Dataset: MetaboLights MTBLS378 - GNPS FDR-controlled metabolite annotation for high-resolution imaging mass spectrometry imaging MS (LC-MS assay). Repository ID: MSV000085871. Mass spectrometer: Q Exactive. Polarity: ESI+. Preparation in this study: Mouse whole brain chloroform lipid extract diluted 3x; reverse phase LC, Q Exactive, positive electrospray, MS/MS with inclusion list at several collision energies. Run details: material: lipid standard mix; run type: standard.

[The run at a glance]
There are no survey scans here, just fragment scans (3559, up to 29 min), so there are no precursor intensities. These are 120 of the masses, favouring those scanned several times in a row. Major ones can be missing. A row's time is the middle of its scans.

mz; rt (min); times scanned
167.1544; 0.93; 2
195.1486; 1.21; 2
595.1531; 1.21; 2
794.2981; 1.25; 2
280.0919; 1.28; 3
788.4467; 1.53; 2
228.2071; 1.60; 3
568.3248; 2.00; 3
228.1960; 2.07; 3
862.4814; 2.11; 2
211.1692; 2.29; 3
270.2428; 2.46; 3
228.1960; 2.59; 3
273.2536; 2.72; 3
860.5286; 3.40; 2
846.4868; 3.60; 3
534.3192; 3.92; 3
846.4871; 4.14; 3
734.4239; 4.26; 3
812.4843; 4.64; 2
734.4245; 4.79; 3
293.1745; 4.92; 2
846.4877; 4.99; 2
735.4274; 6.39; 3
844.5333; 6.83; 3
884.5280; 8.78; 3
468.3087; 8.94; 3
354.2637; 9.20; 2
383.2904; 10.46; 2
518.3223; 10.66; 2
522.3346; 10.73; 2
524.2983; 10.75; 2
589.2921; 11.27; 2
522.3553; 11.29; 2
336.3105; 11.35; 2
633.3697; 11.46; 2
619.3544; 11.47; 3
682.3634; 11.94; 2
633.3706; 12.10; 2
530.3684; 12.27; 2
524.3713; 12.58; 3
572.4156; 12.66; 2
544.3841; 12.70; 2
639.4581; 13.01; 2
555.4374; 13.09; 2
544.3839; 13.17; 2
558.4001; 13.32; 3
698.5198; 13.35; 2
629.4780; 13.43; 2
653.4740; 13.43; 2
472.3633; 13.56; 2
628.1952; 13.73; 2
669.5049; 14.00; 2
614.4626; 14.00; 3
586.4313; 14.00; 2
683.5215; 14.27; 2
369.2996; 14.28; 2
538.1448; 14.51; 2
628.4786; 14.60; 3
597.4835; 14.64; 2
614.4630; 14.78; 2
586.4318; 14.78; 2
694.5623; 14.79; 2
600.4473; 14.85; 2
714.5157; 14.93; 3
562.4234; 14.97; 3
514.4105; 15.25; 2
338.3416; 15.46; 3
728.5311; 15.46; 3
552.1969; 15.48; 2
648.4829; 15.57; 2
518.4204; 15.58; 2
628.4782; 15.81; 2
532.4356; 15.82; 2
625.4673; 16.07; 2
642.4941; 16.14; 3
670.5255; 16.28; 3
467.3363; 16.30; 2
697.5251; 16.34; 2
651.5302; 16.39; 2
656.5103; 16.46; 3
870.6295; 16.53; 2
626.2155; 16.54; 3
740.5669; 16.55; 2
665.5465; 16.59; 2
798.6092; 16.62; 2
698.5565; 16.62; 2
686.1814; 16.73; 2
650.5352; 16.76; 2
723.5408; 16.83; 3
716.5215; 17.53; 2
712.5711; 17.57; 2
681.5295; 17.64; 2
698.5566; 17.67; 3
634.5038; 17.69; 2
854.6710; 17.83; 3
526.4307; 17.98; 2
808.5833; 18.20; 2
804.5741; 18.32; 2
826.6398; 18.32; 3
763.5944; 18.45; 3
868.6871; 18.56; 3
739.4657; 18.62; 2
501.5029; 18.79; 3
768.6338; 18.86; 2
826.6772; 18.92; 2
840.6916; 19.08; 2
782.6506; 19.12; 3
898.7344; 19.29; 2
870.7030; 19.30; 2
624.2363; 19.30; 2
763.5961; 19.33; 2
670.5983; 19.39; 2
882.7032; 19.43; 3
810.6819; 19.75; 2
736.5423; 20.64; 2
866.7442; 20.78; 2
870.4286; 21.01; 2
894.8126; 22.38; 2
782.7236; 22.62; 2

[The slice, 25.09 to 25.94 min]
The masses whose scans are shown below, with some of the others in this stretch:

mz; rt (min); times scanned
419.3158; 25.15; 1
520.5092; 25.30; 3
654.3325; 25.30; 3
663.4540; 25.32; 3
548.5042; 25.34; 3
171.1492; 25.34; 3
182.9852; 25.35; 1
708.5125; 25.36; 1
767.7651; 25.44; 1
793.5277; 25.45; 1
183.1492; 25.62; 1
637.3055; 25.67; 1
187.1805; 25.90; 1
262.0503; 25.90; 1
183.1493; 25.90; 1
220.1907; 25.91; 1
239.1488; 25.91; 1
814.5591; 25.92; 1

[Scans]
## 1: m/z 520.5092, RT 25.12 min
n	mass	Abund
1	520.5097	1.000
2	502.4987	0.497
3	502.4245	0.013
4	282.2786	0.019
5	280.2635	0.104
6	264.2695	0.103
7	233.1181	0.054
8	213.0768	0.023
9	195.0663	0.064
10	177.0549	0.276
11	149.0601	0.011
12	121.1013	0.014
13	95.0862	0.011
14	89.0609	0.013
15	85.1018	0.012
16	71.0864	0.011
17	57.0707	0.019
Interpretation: C34H66NO2+; most likely C34H67NO3 as [M+H-H2O]+. No structure assigned.
Peak formulas, by exact mass: 520.5097: C34H66NO2+ (precursor); 502.4987: C34H64NO+ (loss of H2O); 280.2635: C18H34NO+; 264.2695: C18H34N+

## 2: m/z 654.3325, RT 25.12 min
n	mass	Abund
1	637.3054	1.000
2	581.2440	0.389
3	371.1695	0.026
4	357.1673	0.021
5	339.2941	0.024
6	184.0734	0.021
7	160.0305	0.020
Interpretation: [M+NH4]+ of C33H50O8P2; best candidate, uncertain: CC(C)(C)c1ccc(OP2(=O)OCC3(CO2)COP(=O)(Oc2ccc(C(C)(C)C)cc2C(C)(C)C)OC3)c(C(C)(C)C)c1. This scan alone may not settle the call.
Peak formulas, by exact mass: 637.3054: C33H51O8P2+ (loss of NH3); 581.2440: C29H43O8P2+ (loss of C4H11N)
Chance of each structure for C33H50O8P2 [M+NH4]+: CC(C)(C)c1ccc(OP2(=O)OCC3(CO2)COP(=O)(Oc2ccc(C(C)(C)C)cc2C(C)(C)C)OC3)c(C(C)(C)C)c1 (57%); none of these (43%)

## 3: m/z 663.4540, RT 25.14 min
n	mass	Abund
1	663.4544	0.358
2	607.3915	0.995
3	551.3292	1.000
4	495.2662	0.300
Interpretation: [M+H]+ of C42H63O4P, probably Tris(2,4-di-tert-butylphenyl)phosphate, CC(C)(C)c1ccc(OP(=O)(Oc2ccc(C(C)(C)C)cc2C(C)(C)C)Oc2ccc(C(C)(C)C)cc2C(C)(C)C)c(C(C)(C)C)c1.
Peak formulas, by exact mass: 663.4544: C42H64O4P+ (precursor); 607.3915: C38H56O4P+ (loss of C4H8); 551.3292: C34H48O4P+; 495.2662: C30H40O4P+
Chance of each structure for C42H63O4P [M+H]+: Tris(2,4-di-tert-butylphenyl)phosphate, CC(C)(C)c1ccc(OP(=O)(Oc2ccc(C(C)(C)C)cc2C(C)(C)C)Oc2ccc(C(C)(C)C)cc2C(C)(C)C)c(C(C)(C)C)c1 (78%); none of these (22%)

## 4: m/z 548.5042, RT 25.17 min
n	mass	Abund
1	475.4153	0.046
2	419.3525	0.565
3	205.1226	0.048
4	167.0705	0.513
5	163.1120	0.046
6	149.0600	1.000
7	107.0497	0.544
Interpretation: Likely Irganox 1076, CCCCCCCCCCCCCCCCCCOC(=O)CCc1cc(C(C)(C)C)c(O)c(C(C)(C)C)c1 or a close isomer (C35H62O3, [M+NH4]+). Likely class: Fatty Acyls.
Peak formulas, by exact mass: 475.4153: C31H55O3+ (loss of C4H11N); 419.3525: C27H47O3+; 205.1226: C13H17O2+; 167.0705: C9H11O3+; 163.1120: C11H15O+; 149.0600: C9H9O2+; 107.0497: C7H7O+

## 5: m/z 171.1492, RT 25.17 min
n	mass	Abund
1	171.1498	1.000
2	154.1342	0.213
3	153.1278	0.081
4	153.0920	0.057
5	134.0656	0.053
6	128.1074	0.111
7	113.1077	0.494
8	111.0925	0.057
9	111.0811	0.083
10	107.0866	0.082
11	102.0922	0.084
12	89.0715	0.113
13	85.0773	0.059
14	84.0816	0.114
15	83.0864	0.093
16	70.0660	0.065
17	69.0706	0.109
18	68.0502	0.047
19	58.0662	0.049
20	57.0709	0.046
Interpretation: C9H19N2O+; most likely C9H18N2O as [M+H]+. No structure assigned.
Peak formulas, by exact mass: 171.1498: C9H19N2O+ (precursor); 128.1074: C7H14NO+ (loss of C2H5N); 113.1077: C6H13N2+ (loss of C3H6O); 111.0925: C6H11N2+ (loss of C3H8O); 111.0811: C7H11O+ (loss of C2H8N2); 107.0866: C8H11+; 102.0922: C5H12NO+ (loss of C4H7N); 89.0715: C3H9N2O+ (loss of C6H10); 84.0816: C5H10N+ (loss of C4H9NO); 83.0864: C6H11+ (loss of C3H8N2O); 70.0660: C4H8N+; 69.0706: C5H9+; 68.0502: C4H6N+; 58.0662: C3H8N+; 57.0709: C4H9+

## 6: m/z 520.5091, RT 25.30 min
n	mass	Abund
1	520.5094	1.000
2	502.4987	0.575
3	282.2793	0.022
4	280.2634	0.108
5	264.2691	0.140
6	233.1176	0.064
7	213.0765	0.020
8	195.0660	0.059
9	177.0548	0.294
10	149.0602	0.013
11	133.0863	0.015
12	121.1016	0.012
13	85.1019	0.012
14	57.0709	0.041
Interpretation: Tentative composition C34H66NO2+. This ion alone may not settle the call.
Peak formulas, by exact mass: 520.5094: C34H66NO2+ (precursor); 502.4987: C34H64NO+ (loss of H2O); 280.2634: C18H34NO+; 264.2691: C18H34N+; 57.0709: C4H9+

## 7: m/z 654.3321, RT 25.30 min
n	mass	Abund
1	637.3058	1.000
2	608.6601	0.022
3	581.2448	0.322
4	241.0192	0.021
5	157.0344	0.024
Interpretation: [M+NH4]+ of C33H50O8P2; best candidate, uncertain: CC(C)(C)c1ccc(OP2(=O)OCC3(CO2)COP(=O)(Oc2ccc(C(C)(C)C)cc2C(C)(C)C)OC3)c(C(C)(C)C)c1. This scan alone may not settle the call.
Peak formulas, by exact mass: 637.3058: C33H51O8P2+ (loss of NH3); 581.2448: C29H43O8P2+ (loss of C4H11N)
Chance of each structure for C33H50O8P2 [M+NH4]+: CC(C)(C)c1ccc(OP2(=O)OCC3(CO2)COP(=O)(Oc2ccc(C(C)(C)C)cc2C(C)(C)C)OC3)c(C(C)(C)C)c1 (57%); none of these (43%)

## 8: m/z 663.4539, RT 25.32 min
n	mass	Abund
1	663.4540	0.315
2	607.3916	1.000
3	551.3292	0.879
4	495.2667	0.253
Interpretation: [M+H]+ of C42H63O4P, probably Tris(2,4-di-tert-butylphenyl)phosphate, CC(C)(C)c1ccc(OP(=O)(Oc2ccc(C(C)(C)C)cc2C(C)(C)C)Oc2ccc(C(C)(C)C)cc2C(C)(C)C)c(C(C)(C)C)c1. Likely class: Organic phosphoric acids and derivatives.
Peak formulas, by exact mass: 663.4540: C42H64O4P+ (precursor); 607.3916: C38H56O4P+ (loss of C4H8); 551.3292: C34H48O4P+; 495.2667: C30H40O4P+
Chance of each structure for C42H63O4P [M+H]+: Tris(2,4-di-tert-butylphenyl)phosphate, CC(C)(C)c1ccc(OP(=O)(Oc2ccc(C(C)(C)C)cc2C(C)(C)C)Oc2ccc(C(C)(C)C)cc2C(C)(C)C)c(C(C)(C)C)c1 (78%); none of these (22%)

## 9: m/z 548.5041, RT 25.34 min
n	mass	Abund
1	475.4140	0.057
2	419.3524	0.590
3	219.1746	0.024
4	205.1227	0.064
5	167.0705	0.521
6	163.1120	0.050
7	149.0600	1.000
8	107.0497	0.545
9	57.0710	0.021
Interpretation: Likely Irganox 1076, CCCCCCCCCCCCCCCCCCOC(=O)CCc1cc(C(C)(C)C)c(O)c(C(C)(C)C)c1 or a close isomer (C35H62O3, [M+NH4]+). Likely class: Fatty Acyls.
Peak formulas, by exact mass: 475.4140: C31H55O3+ (loss of C4H11N); 419.3524: C27H47O3+; 205.1227: C13H17O2+; 167.0705: C9H11O3+; 163.1120: C11H15O+; 149.0600: C9H9O2+; 107.0497: C7H7O+

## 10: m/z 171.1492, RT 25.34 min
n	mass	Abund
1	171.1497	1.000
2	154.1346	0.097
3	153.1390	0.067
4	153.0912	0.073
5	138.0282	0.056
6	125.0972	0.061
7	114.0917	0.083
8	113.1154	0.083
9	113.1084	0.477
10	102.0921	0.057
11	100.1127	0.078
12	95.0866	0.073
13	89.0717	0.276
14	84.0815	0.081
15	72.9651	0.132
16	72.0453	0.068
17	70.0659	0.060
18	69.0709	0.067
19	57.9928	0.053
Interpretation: C9H19N2O+; most likely C9H18N2O as [M+H]+. No structure assigned.
Peak formulas, by exact mass: 171.1497: C9H19N2O+ (precursor); 153.1390: C9H17N2+ (loss of H2O); 125.0972: C8H13O+ (loss of CH6N2); 114.0917: C6H12NO+ (loss of C3H7N); 113.1084: C6H13N2+ (loss of C3H6O); 102.0921: C5H12NO+ (loss of C4H7N); 100.1127: C6H14N+ (loss of C3H5NO); 95.0866: C7H11+ (loss of C2H8N2O); 89.0717: C3H9N2O+ (loss of C6H10); 84.0815: C5H10N+ (loss of C4H9NO); 72.0453: C3H6NO+ (loss of C6H13N); 70.0659: C4H8N+; 69.0709: C5H9+

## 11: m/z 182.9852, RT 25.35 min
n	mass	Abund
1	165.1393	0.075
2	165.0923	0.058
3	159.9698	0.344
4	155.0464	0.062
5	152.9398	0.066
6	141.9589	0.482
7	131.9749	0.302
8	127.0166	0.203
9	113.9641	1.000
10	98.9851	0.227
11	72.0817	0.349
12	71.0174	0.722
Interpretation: Reads as iron adduct ion (FeC5H7N2O2+). This scan alone may not settle the call.

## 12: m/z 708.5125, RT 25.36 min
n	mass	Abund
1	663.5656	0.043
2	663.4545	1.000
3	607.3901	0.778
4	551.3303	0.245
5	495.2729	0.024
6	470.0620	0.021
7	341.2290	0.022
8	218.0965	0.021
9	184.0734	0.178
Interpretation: Tentative formulas, best first: C44H71NO4P+, score 0.11. Mass differences fit C2H7N to 663.4545.

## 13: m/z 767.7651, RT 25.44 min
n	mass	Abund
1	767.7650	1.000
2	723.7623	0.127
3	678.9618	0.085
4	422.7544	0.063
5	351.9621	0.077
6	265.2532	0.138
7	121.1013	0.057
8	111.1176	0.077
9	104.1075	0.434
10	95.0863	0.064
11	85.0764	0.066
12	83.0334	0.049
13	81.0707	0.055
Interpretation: Small ions: 121.1013 C9H13+, 111.1176 C8H15+, 104.1075 C5H14NO+, 95.0863 C7H11+, 85.0764 C4H9N2+, 81.0707 C6H9+. Possible markers: 104.1075 (choline).

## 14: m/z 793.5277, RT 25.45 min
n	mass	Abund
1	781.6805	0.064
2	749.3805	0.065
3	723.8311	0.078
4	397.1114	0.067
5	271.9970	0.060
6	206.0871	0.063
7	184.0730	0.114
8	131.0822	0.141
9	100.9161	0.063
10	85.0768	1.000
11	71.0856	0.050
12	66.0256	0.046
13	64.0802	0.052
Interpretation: Small ions: 131.0822 C5H11N2O2+, 85.0768 C4H9N2+.

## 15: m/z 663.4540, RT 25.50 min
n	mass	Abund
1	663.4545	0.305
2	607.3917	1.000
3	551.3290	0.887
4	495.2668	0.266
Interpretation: [M+H]+ of C42H63O4P, probably Tris(2,4-di-tert-butylphenyl)phosphate, CC(C)(C)c1ccc(OP(=O)(Oc2ccc(C(C)(C)C)cc2C(C)(C)C)Oc2ccc(C(C)(C)C)cc2C(C)(C)C)c(C(C)(C)C)c1. Likely class: Organic phosphoric acids and derivatives.
Peak formulas, by exact mass: 663.4545: C42H64O4P+ (precursor); 607.3917: C38H56O4P+ (loss of C4H8); 551.3290: C34H48O4P+; 495.2668: C30H40O4P+
Chance of each structure for C42H63O4P [M+H]+: Tris(2,4-di-tert-butylphenyl)phosphate, CC(C)(C)c1ccc(OP(=O)(Oc2ccc(C(C)(C)C)cc2C(C)(C)C)Oc2ccc(C(C)(C)C)cc2C(C)(C)C)c(C(C)(C)C)c1 (78%); none of these (22%)

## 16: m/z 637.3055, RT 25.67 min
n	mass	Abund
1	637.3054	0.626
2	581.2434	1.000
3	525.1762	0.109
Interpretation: Tentative composition C33H51O8P2+. This ion alone may not settle the call.
Peak formulas, by exact mass: 637.3054: C33H51O8P2+ (precursor); 581.2434: C29H43O8P2+ (loss of C4H8)

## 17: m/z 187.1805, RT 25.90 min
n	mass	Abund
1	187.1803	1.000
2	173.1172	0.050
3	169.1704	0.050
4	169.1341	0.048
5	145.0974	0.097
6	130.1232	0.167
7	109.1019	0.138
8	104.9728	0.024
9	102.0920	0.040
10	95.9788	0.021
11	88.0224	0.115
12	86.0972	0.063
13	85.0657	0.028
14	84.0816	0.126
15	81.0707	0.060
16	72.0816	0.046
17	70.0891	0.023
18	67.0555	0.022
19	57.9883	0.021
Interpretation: C10H23N2O+; most likely C10H22N2O as [M+H]+. No structure assigned.
Peak formulas, by exact mass: 187.1803: C10H23N2O+ (precursor); 169.1704: C10H21N2+ (loss of H2O); 130.1232: C7H16NO+ (loss of C3H7N); 109.1019: C8H13+; 102.0920: C5H12NO+ (loss of C5H11N); 86.0972: C5H12N+; 85.0657: C5H9O+; 84.0816: C5H10N+; 81.0707: C6H9+; 72.0816: C4H10N+

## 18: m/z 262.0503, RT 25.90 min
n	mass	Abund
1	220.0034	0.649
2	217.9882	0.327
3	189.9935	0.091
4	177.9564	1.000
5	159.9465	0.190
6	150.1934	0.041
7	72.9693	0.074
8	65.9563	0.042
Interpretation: Reads as inorganic or metal-containing ion.

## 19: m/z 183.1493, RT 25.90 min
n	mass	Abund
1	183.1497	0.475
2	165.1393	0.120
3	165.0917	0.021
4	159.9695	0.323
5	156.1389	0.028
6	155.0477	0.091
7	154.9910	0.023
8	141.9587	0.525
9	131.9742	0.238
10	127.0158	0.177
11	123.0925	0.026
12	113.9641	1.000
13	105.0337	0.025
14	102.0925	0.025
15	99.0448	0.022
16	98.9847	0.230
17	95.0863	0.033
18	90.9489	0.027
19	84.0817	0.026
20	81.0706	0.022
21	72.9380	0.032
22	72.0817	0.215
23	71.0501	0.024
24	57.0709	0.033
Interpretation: Tentative composition C10H19N2O+. Much of the strong signal is not assigned to this ion.

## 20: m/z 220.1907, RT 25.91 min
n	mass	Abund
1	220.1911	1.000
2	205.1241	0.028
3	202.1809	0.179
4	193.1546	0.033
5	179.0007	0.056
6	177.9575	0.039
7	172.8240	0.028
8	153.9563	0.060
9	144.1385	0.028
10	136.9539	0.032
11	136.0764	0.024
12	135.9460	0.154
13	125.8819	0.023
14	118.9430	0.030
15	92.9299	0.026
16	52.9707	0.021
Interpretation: Tentative composition C11H26NO3+.

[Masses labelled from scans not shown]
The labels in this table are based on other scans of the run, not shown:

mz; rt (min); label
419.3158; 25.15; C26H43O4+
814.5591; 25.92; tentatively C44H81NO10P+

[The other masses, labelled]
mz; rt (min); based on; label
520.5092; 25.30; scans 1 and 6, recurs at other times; probably C34H67NO3 [M+H-H2O]+ (perhaps background, or a peak's tail)
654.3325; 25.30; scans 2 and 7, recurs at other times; tentatively CC(C)(C)c1ccc(OP2(=O)OCC3(CO2)COP(=O)(Oc2ccc(C(C)(C)C)cc2C(C)(C)C)OC3)c(C(C)(C)C)c1, C33H50O8P2 [M+NH4]+, usually a lab contaminant (perhaps background, or a peak's tail)
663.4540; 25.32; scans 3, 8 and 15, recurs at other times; likely Tris(2,4-di-tert-butylphenyl)phosphate, C42H63O4P [M+H]+, usually a lab contaminant (perhaps background, or a peak's tail)
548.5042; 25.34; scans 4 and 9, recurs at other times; likely Irganox 1076 or an isomer, C35H62O3 [M+NH4]+, usually a lab contaminant (perhaps background, or a peak's tail)
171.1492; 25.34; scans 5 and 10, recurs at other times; probably C9H18N2O [M+H]+ (perhaps background, or a peak's tail)
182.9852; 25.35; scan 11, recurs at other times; probably an iron adduct ion (perhaps background, or a peak's tail)
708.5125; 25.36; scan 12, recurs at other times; no label (perhaps background, or a peak's tail)
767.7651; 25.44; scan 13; no label
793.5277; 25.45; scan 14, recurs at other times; no label (perhaps background, or a peak's tail)
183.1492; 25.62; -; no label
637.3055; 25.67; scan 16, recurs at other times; tentatively C33H51O8P2+ (perhaps background, or a peak's tail)
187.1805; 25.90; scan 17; probably C10H22N2O [M+H]+
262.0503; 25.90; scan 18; probably an inorganic or metal-containing ion
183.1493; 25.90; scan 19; tentatively C10H19N2O+ (the spectrum may be mixed)
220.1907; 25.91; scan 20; tentatively C11H26NO3+
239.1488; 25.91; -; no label